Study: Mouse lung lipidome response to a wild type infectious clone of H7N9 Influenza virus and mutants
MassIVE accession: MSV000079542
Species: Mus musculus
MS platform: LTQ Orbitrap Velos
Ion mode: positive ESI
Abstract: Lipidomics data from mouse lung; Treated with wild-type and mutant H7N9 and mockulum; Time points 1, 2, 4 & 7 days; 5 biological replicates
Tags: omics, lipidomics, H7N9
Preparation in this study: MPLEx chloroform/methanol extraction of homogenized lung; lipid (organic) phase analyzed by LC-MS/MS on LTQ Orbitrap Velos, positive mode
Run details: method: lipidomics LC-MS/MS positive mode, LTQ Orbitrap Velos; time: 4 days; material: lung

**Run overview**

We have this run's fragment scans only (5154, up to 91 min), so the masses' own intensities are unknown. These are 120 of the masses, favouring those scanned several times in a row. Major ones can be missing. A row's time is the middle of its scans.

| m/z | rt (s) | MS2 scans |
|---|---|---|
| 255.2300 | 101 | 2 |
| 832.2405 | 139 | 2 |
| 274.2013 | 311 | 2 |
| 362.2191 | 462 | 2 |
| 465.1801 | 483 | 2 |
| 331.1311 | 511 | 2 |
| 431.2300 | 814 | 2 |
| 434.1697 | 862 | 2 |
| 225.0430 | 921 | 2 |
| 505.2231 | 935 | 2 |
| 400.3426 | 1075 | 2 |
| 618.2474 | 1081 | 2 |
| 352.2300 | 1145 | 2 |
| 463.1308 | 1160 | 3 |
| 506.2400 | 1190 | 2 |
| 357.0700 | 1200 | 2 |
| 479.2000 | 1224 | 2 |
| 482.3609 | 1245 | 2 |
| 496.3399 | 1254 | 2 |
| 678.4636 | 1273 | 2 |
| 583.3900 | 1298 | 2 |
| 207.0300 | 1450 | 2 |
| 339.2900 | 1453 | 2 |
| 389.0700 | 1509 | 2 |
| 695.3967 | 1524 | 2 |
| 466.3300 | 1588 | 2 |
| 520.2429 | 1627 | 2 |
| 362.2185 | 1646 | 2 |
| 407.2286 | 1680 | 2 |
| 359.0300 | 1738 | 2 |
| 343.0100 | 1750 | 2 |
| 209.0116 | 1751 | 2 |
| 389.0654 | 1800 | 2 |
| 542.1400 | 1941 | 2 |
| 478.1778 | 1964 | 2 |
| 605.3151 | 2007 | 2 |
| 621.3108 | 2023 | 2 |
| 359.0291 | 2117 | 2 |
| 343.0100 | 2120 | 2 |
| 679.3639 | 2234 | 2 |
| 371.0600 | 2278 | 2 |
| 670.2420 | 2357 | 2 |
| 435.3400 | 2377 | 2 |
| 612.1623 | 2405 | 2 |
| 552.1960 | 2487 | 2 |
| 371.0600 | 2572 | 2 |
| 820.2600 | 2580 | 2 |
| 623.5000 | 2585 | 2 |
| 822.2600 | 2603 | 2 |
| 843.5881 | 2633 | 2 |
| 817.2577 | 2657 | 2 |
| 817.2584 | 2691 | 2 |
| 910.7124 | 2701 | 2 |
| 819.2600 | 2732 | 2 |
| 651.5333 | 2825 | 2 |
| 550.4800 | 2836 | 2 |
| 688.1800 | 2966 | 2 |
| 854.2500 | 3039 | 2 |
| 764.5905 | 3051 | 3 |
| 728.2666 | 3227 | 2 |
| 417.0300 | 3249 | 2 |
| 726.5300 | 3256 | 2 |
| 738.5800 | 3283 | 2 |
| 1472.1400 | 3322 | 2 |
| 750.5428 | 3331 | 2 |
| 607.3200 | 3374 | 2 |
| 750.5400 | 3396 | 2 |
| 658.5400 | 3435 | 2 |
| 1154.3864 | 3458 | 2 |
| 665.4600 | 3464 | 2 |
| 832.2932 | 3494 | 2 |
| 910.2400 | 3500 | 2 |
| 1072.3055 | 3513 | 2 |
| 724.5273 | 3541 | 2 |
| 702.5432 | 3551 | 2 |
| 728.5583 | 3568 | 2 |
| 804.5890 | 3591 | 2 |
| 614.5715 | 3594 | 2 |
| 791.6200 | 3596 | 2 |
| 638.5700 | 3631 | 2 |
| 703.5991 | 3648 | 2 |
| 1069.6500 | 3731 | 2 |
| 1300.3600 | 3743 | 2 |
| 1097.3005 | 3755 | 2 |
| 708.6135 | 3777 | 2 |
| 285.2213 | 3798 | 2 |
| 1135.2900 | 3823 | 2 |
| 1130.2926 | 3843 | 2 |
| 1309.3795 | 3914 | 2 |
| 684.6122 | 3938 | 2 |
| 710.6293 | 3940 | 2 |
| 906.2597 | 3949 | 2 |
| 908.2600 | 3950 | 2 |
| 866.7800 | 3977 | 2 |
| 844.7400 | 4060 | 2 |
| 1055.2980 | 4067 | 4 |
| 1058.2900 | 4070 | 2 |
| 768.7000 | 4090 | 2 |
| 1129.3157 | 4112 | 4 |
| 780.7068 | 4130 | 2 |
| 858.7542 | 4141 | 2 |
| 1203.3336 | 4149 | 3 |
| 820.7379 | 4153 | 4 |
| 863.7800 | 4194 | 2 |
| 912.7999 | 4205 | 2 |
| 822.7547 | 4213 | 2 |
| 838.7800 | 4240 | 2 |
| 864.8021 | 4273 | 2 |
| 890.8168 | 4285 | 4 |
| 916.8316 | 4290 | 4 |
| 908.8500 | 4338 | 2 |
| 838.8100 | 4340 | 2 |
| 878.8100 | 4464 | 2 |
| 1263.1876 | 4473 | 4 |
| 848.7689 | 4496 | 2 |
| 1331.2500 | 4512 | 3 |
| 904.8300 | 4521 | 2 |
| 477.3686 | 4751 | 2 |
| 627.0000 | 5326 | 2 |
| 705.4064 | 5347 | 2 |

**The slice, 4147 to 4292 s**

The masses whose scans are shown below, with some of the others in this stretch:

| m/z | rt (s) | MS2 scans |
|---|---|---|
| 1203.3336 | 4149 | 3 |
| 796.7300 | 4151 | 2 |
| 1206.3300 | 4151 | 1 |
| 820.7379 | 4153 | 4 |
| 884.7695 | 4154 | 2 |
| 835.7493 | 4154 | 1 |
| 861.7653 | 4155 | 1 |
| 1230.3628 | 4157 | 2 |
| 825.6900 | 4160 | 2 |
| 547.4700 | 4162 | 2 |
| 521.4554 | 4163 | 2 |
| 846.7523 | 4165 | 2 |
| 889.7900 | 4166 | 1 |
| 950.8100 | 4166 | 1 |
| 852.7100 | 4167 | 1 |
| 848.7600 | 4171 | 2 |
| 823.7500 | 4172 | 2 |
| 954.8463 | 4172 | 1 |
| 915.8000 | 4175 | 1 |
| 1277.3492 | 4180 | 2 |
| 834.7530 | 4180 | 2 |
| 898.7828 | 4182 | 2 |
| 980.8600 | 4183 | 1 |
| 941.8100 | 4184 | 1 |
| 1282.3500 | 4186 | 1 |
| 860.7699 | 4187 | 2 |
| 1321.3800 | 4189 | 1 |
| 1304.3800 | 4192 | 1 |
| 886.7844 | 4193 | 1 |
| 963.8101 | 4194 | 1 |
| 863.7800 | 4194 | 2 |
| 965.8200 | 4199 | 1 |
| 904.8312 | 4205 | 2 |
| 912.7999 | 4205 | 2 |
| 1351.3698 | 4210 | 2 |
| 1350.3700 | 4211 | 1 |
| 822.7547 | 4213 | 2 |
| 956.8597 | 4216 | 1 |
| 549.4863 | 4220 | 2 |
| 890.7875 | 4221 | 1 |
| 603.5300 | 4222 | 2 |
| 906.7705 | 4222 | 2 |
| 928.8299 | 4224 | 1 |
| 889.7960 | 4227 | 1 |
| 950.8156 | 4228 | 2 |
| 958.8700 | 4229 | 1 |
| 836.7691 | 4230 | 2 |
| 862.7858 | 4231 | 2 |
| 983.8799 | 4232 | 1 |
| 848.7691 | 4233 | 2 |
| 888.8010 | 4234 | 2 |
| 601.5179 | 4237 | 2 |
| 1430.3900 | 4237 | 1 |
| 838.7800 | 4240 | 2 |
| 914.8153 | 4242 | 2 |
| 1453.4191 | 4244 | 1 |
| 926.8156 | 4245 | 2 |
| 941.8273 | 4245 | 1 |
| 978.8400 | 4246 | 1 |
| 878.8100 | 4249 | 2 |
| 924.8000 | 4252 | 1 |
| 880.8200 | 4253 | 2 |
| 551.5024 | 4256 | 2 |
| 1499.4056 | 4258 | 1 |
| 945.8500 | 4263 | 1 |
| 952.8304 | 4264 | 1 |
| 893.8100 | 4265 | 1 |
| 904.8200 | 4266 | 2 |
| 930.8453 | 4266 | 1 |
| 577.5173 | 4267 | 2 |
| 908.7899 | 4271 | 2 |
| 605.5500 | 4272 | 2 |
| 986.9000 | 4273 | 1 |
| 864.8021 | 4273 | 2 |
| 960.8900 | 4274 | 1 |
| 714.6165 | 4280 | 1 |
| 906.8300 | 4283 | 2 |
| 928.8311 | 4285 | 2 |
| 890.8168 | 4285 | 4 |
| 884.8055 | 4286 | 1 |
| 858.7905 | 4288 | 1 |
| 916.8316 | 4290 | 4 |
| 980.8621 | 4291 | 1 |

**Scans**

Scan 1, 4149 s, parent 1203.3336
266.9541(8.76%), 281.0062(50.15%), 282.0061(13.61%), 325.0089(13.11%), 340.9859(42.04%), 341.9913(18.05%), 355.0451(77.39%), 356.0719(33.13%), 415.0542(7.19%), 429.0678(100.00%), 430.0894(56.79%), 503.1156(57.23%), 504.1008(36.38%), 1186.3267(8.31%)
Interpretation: Reads as siloxane background ion. This scan alone may not settle the call. (p = 0.93)

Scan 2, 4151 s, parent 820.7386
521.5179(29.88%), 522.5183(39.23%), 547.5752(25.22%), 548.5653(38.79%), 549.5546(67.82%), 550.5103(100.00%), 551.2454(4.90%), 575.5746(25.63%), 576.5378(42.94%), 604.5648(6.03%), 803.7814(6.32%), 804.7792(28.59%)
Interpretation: Best ion formula, uncertain: C51H98NO6+. This scan alone may not settle the call.

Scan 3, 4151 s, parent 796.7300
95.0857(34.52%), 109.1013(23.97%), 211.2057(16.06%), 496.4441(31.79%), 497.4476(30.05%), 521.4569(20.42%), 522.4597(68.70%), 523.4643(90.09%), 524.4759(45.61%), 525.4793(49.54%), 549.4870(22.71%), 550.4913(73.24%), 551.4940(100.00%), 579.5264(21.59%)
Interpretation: Small ions: 109.1013 C8H13+, 95.0857 C7H11+. No confident formula. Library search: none.

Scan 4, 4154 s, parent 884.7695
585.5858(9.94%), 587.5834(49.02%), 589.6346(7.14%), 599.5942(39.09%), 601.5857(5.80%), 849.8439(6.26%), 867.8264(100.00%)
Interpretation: Best ion formula, uncertain: C56H102NO6+. Some main peaks are unassigned, so the spectrum may be mixed.

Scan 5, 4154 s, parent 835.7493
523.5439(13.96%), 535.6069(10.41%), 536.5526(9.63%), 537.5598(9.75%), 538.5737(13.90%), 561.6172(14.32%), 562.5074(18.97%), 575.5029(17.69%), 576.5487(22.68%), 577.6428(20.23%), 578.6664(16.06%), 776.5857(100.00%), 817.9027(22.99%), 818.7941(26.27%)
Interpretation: Best ion formula, uncertain: C51H99N2O6+. Another ion of the same compound would help confirm this.

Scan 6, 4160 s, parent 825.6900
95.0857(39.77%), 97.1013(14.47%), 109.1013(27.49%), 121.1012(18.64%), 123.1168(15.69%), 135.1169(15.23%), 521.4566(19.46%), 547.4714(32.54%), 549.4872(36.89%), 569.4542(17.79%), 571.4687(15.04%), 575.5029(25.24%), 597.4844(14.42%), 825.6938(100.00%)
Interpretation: Likely formula C51H94O6 ([M+Na]+, ion C51H94NaO6+). (p = 0.89). Class: Glycerolipids.
Annotated peaks: 95.0857 C7H11+; 97.1013 C7H13+; 109.1013 C8H13+; 121.1012 C9H13+; 123.1168 C9H15+; 135.1169 C10H15+; 569.4542 C35H62NaO4+; 571.4687 C35H64NaO4+; 597.4844 C37H66NaO4+; 825.6938 C51H94NaO6+ (precursor)

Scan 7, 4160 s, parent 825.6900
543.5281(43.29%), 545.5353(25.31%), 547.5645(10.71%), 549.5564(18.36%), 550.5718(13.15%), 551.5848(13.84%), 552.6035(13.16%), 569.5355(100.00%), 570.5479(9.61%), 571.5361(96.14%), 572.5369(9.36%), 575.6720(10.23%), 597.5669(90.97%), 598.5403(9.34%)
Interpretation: Best ion formula, uncertain: C51H94NaO6+. This scan alone may not settle the call.

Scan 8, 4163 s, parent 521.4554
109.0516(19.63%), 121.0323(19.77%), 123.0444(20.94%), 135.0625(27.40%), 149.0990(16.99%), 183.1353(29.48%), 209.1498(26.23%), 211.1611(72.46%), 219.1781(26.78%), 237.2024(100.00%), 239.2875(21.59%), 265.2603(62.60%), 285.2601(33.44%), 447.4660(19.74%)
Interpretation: The ion is C33H61O4+. This scan alone may not settle the call.

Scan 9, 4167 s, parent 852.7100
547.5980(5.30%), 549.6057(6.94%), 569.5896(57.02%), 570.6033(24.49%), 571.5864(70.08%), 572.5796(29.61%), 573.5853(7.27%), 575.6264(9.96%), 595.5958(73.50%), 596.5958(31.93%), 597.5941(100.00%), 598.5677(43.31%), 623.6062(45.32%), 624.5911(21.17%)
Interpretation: Best ion formula, uncertain: C53H96NaO6+. What was isolated is the M+1 isotope of that ion.

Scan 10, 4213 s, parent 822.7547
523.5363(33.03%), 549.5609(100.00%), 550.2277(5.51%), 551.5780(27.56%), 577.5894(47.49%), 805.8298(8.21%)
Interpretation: Likely formula C51H96O6 ([M+NH4]+, ion C51H100NO6+). (p = 0.84). Class: Glycerolipids. This scan alone may not settle the call.
Annotated peaks: 549.5609 C37H73O2+; 551.5780 C37H75O2+; 577.5894 C39H77O2+

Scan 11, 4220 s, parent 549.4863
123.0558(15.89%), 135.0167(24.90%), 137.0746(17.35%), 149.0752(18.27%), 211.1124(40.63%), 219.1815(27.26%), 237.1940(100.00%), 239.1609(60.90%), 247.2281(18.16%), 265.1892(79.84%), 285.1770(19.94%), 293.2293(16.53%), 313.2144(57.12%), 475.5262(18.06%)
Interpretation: The ion is C35H65O4+. This scan alone may not settle the call.

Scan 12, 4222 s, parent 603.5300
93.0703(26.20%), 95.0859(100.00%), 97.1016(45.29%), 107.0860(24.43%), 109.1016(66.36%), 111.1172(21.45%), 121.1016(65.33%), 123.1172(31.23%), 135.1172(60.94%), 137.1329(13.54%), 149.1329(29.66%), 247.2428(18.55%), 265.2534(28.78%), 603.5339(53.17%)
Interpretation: Small ions: 149.1329 C11H17+, 137.1329 C10H17+, 135.1172 C10H15+, 123.1172 C9H15+, 121.1016 C9H13+, 111.1172 C8H15+, 109.1016 C8H13+, 107.0860 C8H11+, 97.1016 C7H13+, 95.0859 C7H11+, 93.0703 C7H9+. No confident formula. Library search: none.

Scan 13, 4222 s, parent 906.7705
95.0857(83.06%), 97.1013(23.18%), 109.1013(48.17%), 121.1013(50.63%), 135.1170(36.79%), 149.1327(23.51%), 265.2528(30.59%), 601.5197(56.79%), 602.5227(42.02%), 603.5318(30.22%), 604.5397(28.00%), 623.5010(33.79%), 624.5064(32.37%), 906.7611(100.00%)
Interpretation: Small ions: 149.1327 C11H17+, 135.1170 C10H15+, 121.1013 C9H13+, 109.1013 C8H13+, 97.1013 C7H13+, 95.0857 C7H11+. No confident formula. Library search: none.

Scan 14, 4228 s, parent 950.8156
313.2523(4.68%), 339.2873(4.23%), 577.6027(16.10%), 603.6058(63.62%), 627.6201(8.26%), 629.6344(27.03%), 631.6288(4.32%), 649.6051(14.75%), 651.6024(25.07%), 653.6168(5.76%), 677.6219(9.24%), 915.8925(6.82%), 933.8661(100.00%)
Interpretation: Best ion formula, uncertain: C61H108NO6+.

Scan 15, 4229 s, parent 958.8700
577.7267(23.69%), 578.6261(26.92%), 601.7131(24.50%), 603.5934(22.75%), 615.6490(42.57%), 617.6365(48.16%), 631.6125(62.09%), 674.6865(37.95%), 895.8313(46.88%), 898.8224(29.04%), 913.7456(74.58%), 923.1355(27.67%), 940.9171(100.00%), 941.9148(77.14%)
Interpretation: Best ion formula, uncertain: C61H114NO6+. What was isolated is the M+2 isotope of that ion.

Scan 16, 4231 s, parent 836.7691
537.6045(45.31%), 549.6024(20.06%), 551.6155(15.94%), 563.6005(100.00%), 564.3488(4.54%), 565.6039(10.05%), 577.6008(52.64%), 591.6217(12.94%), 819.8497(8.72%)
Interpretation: The ion is C52H102NO6+. This scan alone may not settle the call.

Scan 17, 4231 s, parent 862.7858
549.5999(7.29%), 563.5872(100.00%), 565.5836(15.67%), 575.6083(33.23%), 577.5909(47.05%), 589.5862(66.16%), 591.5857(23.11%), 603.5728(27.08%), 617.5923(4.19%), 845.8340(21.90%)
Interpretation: The ion is C54H104NO6+. This scan alone may not settle the call.

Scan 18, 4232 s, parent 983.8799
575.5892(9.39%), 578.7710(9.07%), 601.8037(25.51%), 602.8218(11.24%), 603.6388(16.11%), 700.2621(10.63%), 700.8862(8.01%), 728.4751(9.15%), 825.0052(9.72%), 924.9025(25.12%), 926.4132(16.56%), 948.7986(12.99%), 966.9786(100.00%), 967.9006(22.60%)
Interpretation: Best ion formula, uncertain: C63H116NO6+. What was isolated is the M+1 isotope of that ion.

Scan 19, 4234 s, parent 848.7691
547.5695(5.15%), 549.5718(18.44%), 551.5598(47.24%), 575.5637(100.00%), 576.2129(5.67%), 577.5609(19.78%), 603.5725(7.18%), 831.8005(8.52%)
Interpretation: Best ion formula, uncertain: C53H102NO6+. This scan alone may not settle the call. (p = 0.84).
Annotated peaks: 603.5725 C40H75O3+

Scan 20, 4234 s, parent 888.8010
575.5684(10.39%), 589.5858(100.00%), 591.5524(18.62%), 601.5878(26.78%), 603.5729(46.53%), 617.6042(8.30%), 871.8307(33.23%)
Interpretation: The ion is C56H106NO6+. This scan alone may not settle the call. Some main peaks are unassigned, so the spectrum may be mixed.

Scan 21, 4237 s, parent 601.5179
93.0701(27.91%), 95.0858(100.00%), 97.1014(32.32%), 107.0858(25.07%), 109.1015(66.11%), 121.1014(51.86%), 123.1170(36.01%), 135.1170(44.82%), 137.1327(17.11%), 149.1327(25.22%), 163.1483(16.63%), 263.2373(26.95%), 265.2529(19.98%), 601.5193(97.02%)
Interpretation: Likely formula C39H70O5 ([M+H-H2O]+, ion C39H69O4+). (p = 0.85).
Annotated peaks: 93.0701 C7H9+; 95.0858 C7H11+; 97.1014 C7H13+; 107.0858 C8H11+; 109.1015 C8H13+; 121.1014 C9H13+; 123.1170 C9H15+; 135.1170 C10H15+; 137.1327 C10H17+; 149.1327 C11H17+; 163.1483 C12H19+; 263.2373 C18H31O+; 265.2529 C18H33O+; 601.5193 C39H69O4+ (precursor)

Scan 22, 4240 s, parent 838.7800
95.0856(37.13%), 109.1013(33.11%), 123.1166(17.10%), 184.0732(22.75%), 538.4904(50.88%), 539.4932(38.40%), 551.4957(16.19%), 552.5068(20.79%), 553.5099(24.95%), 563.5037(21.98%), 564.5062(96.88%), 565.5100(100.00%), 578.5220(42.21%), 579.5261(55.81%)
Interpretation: Small ions: 123.1166 C9H15+, 109.1013 C8H13+, 95.0856 C7H11+. No confident formula. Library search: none.

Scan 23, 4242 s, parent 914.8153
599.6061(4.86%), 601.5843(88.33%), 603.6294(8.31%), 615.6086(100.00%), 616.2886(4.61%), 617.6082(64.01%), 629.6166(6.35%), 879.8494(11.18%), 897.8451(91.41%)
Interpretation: Best ion formula, uncertain: C58H108NO6+.

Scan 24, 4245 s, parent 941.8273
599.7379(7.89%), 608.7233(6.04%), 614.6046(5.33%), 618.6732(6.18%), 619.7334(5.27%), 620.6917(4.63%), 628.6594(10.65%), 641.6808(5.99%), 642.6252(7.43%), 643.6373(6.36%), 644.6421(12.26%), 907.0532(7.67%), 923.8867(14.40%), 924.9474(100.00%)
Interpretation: Best ion formula, uncertain: C59H109N2O6+. Another ion of the same compound would help confirm this. Some main peaks are unassigned, so the spectrum may be mixed.

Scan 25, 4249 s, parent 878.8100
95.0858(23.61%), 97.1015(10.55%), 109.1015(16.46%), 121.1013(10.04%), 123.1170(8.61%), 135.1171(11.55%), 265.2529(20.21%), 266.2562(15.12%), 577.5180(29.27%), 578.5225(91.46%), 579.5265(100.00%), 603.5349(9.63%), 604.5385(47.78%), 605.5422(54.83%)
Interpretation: Best ion formula, uncertain: C55H106NO6+. What was isolated is the M+2 isotope of that ion.

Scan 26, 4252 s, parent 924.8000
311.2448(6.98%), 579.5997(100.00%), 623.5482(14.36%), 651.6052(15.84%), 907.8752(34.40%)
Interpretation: Best ion formula, uncertain: C59H106NO6+.

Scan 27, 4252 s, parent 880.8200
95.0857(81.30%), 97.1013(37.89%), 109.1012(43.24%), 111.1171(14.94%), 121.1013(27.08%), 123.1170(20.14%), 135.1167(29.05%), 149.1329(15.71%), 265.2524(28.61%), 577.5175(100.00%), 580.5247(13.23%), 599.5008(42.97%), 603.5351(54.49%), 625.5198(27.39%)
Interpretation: Small ions: 149.1329 C11H17+, 135.1167 C10H15+, 123.1170 C9H15+, 121.1013 C9H13+, 111.1171 C8H15+, 109.1012 C8H13+, 97.1013 C7H13+, 95.0857 C7H11+. No confident formula. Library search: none.

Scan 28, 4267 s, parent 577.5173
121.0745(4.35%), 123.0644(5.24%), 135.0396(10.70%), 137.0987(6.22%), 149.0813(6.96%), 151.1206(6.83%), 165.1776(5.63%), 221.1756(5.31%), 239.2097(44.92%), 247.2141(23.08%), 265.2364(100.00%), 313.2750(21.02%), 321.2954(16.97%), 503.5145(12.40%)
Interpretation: The ion is C37H69O4+. This scan alone may not settle the call.

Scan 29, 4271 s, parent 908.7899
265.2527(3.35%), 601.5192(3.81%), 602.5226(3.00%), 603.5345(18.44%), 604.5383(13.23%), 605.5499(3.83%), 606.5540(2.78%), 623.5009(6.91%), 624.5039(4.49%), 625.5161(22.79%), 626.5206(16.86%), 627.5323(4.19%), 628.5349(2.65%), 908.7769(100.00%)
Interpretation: No confident formula. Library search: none.

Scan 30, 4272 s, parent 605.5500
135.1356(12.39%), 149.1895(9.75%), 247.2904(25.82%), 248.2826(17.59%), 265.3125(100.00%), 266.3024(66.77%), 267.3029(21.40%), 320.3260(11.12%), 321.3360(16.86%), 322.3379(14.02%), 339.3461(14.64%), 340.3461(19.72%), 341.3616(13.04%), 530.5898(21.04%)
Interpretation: The ion is C39H73O4+. This scan alone may not settle the call.

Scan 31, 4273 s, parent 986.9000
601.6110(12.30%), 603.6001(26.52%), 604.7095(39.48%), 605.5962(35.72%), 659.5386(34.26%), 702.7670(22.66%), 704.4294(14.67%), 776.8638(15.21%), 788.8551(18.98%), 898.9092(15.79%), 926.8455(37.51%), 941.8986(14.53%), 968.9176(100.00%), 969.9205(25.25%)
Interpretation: Best ion formula, uncertain: C63H118NO6+. What was isolated is the M+2 isotope of that ion.

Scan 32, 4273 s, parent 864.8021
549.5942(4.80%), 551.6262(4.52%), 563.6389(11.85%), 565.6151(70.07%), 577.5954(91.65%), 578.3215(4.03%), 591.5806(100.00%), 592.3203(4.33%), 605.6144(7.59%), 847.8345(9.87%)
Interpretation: The ion is C54H106NO6+. This scan alone may not settle the call. (p = 0.98).
Annotated peaks: 577.5954 C39H77O2+

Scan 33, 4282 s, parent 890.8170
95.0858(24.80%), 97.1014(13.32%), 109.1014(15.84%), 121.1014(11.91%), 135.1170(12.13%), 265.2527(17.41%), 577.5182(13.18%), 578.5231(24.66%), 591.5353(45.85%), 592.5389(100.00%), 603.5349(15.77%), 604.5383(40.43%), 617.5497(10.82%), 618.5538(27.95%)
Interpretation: triacylglycerol; TG 53:2; C56H104O6; [M+NH4]+.
Annotated peaks: 95.0858 C7H11+; 97.1014 C7H13+; 109.1014 C8H13+; 121.1014 C9H13+; 135.1170 C10H15+; 265.2527 C18H33O+; 577.5182 C37H69O4+; 591.5353 C38H71O4+; 603.5349 C39H71O4+; 617.5497 C40H73O4+

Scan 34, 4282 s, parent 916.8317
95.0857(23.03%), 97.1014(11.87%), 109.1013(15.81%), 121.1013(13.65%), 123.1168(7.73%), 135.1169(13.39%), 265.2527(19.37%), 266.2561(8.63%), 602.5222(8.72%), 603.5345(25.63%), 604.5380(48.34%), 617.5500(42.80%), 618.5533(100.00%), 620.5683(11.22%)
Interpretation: [M+NH4]+ of TG 55:3, C58H106O6 (rule-based lipid annotation).
Annotated peaks: 95.0857 C7H11+; 97.1014 C7H13+; 109.1013 C8H13+; 121.1013 C9H13+; 123.1168 C9H15+; 135.1169 C10H15+; 265.2527 C18H33O+; 603.5345 C39H71O4+; 617.5500 C40H73O4+

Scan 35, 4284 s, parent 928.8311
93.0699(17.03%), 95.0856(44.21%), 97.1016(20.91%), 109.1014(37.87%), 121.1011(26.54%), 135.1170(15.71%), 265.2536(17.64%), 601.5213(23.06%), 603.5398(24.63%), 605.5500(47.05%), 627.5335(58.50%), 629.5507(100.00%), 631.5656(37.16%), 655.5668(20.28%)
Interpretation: Level 3: TG 56:4 | C59H106O6 | [M+NH4]+.
Annotated peaks: 93.0699 C7H9+; 95.0856 C7H11+; 97.1016 C7H13+; 109.1014 C8H13+; 121.1011 C9H13+; 135.1170 C10H15+; 265.2536 C18H33O+; 601.5213 C39H69O4+; 605.5500 C39H73O4+; 627.5335 C41H71O4+; 629.5507 C41H73O4+; 631.5656 C41H75O4+; 655.5668 C43H75O4+

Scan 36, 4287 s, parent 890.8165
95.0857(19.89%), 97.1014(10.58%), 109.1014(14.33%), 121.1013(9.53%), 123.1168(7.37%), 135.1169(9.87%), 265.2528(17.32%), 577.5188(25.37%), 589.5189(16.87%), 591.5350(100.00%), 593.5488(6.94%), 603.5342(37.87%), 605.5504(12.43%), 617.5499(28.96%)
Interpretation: [M+NH4]+ of TG 53:2, C56H104O6 (rule-based lipid annotation). Sum composition; the individual chains are not resolved.
Annotated peaks: 95.0857 C7H11+; 97.1014 C7H13+; 109.1014 C8H13+; 121.1013 C9H13+; 123.1168 C9H15+; 135.1169 C10H15+; 265.2528 C18H33O+; 577.5188 C37H69O4+; 589.5189 C38H69O4+; 591.5350 C38H71O4+; 593.5488 C38H73O4+; 603.5342 C39H71O4+; 605.5504 C39H73O4+; 617.5499 C40H73O4+

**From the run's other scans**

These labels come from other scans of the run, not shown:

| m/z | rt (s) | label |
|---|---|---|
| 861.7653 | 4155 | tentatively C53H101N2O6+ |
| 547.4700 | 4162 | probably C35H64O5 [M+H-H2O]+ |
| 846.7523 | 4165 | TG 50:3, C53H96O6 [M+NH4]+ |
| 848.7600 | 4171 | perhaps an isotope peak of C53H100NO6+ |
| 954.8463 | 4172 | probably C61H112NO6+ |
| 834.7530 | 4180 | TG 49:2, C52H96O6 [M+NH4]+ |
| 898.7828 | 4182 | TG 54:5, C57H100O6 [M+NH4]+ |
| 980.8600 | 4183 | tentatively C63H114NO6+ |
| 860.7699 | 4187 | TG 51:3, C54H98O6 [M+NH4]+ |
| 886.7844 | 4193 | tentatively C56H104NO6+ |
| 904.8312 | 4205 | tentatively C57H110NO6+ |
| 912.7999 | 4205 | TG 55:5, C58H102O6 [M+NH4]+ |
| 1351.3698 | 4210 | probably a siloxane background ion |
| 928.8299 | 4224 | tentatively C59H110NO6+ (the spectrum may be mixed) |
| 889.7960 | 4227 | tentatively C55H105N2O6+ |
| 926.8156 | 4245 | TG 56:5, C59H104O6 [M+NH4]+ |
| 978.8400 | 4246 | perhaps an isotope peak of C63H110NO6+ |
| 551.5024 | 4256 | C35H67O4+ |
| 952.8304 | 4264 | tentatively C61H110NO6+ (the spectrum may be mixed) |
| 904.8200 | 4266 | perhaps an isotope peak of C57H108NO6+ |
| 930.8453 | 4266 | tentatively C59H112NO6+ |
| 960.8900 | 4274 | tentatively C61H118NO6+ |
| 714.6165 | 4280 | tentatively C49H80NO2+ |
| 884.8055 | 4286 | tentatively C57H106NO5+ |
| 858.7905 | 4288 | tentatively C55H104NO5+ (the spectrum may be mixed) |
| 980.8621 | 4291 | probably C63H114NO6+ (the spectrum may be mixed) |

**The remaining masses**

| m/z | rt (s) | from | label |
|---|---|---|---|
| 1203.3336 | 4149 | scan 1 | probably a siloxane background ion |
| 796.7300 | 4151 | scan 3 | unknown |
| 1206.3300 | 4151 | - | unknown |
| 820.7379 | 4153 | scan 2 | tentatively C51H98NO6+ |
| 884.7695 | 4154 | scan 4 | tentatively C56H102NO6+ (the spectrum may be mixed) |
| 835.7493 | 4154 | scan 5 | tentatively C51H99N2O6+ |
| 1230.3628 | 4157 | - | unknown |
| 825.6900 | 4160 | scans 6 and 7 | probably C51H94O6 [M+Na]+ |
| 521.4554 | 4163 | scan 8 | probably C33H61O4+ |
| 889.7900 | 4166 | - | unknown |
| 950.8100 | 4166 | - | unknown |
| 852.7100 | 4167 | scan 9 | perhaps an isotope peak of C53H96NaO6+ |
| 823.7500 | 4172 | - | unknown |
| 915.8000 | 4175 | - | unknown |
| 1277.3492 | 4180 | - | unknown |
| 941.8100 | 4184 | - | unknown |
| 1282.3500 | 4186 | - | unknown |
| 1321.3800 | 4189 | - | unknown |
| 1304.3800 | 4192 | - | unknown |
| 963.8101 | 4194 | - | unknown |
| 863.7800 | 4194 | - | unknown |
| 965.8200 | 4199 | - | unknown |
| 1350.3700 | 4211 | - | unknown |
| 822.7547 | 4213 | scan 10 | probably C51H96O6 [M+NH4]+ |
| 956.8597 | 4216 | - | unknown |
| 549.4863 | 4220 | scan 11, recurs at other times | probably C35H65O4+ (perhaps background, or a peak's tail) |
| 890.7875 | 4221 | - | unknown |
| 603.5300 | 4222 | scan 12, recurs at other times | unknown (perhaps background, or a peak's tail) |
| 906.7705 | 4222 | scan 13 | unknown |
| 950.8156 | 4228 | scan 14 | tentatively C61H108NO6+ |
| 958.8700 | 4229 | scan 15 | perhaps an isotope peak of C61H114NO6+ |
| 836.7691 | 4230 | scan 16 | probably C52H102NO6+ |
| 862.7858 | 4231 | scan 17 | probably C54H104NO6+ |
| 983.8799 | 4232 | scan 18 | perhaps an isotope peak of C63H116NO6+ |
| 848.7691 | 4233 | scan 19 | tentatively C53H102NO6+ |
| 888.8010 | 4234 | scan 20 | probably C56H106NO6+ (the spectrum may be mixed) |
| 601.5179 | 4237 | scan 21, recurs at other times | probably C39H70O5 [M+H-H2O]+ (perhaps background, or a peak's tail) |
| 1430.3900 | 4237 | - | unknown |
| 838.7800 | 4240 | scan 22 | unknown |
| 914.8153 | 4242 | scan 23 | tentatively C58H108NO6+ |
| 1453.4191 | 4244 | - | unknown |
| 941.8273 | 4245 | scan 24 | tentatively C59H109N2O6+ (the spectrum may be mixed) |
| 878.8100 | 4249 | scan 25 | perhaps an isotope peak of C55H106NO6+ |
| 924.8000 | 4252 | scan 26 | tentatively C59H106NO6+ |
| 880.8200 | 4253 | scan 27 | unknown |
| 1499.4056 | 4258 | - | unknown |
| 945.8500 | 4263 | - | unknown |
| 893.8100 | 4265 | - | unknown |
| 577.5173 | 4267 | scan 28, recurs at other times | probably C37H69O4+ (perhaps background, or a peak's tail) |
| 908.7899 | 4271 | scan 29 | unknown |
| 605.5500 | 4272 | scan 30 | probably C39H73O4+ |
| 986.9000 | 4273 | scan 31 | perhaps an isotope peak of C63H118NO6+ |
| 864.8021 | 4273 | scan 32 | probably C54H106NO6+ |
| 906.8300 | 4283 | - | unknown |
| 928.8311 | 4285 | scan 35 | TG 56:4, C59H106O6 [M+NH4]+ |
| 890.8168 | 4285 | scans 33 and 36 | TG 53:2, C56H104O6 [M+NH4]+ |
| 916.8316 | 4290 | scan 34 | TG 55:3, C58H106O6 [M+NH4]+ |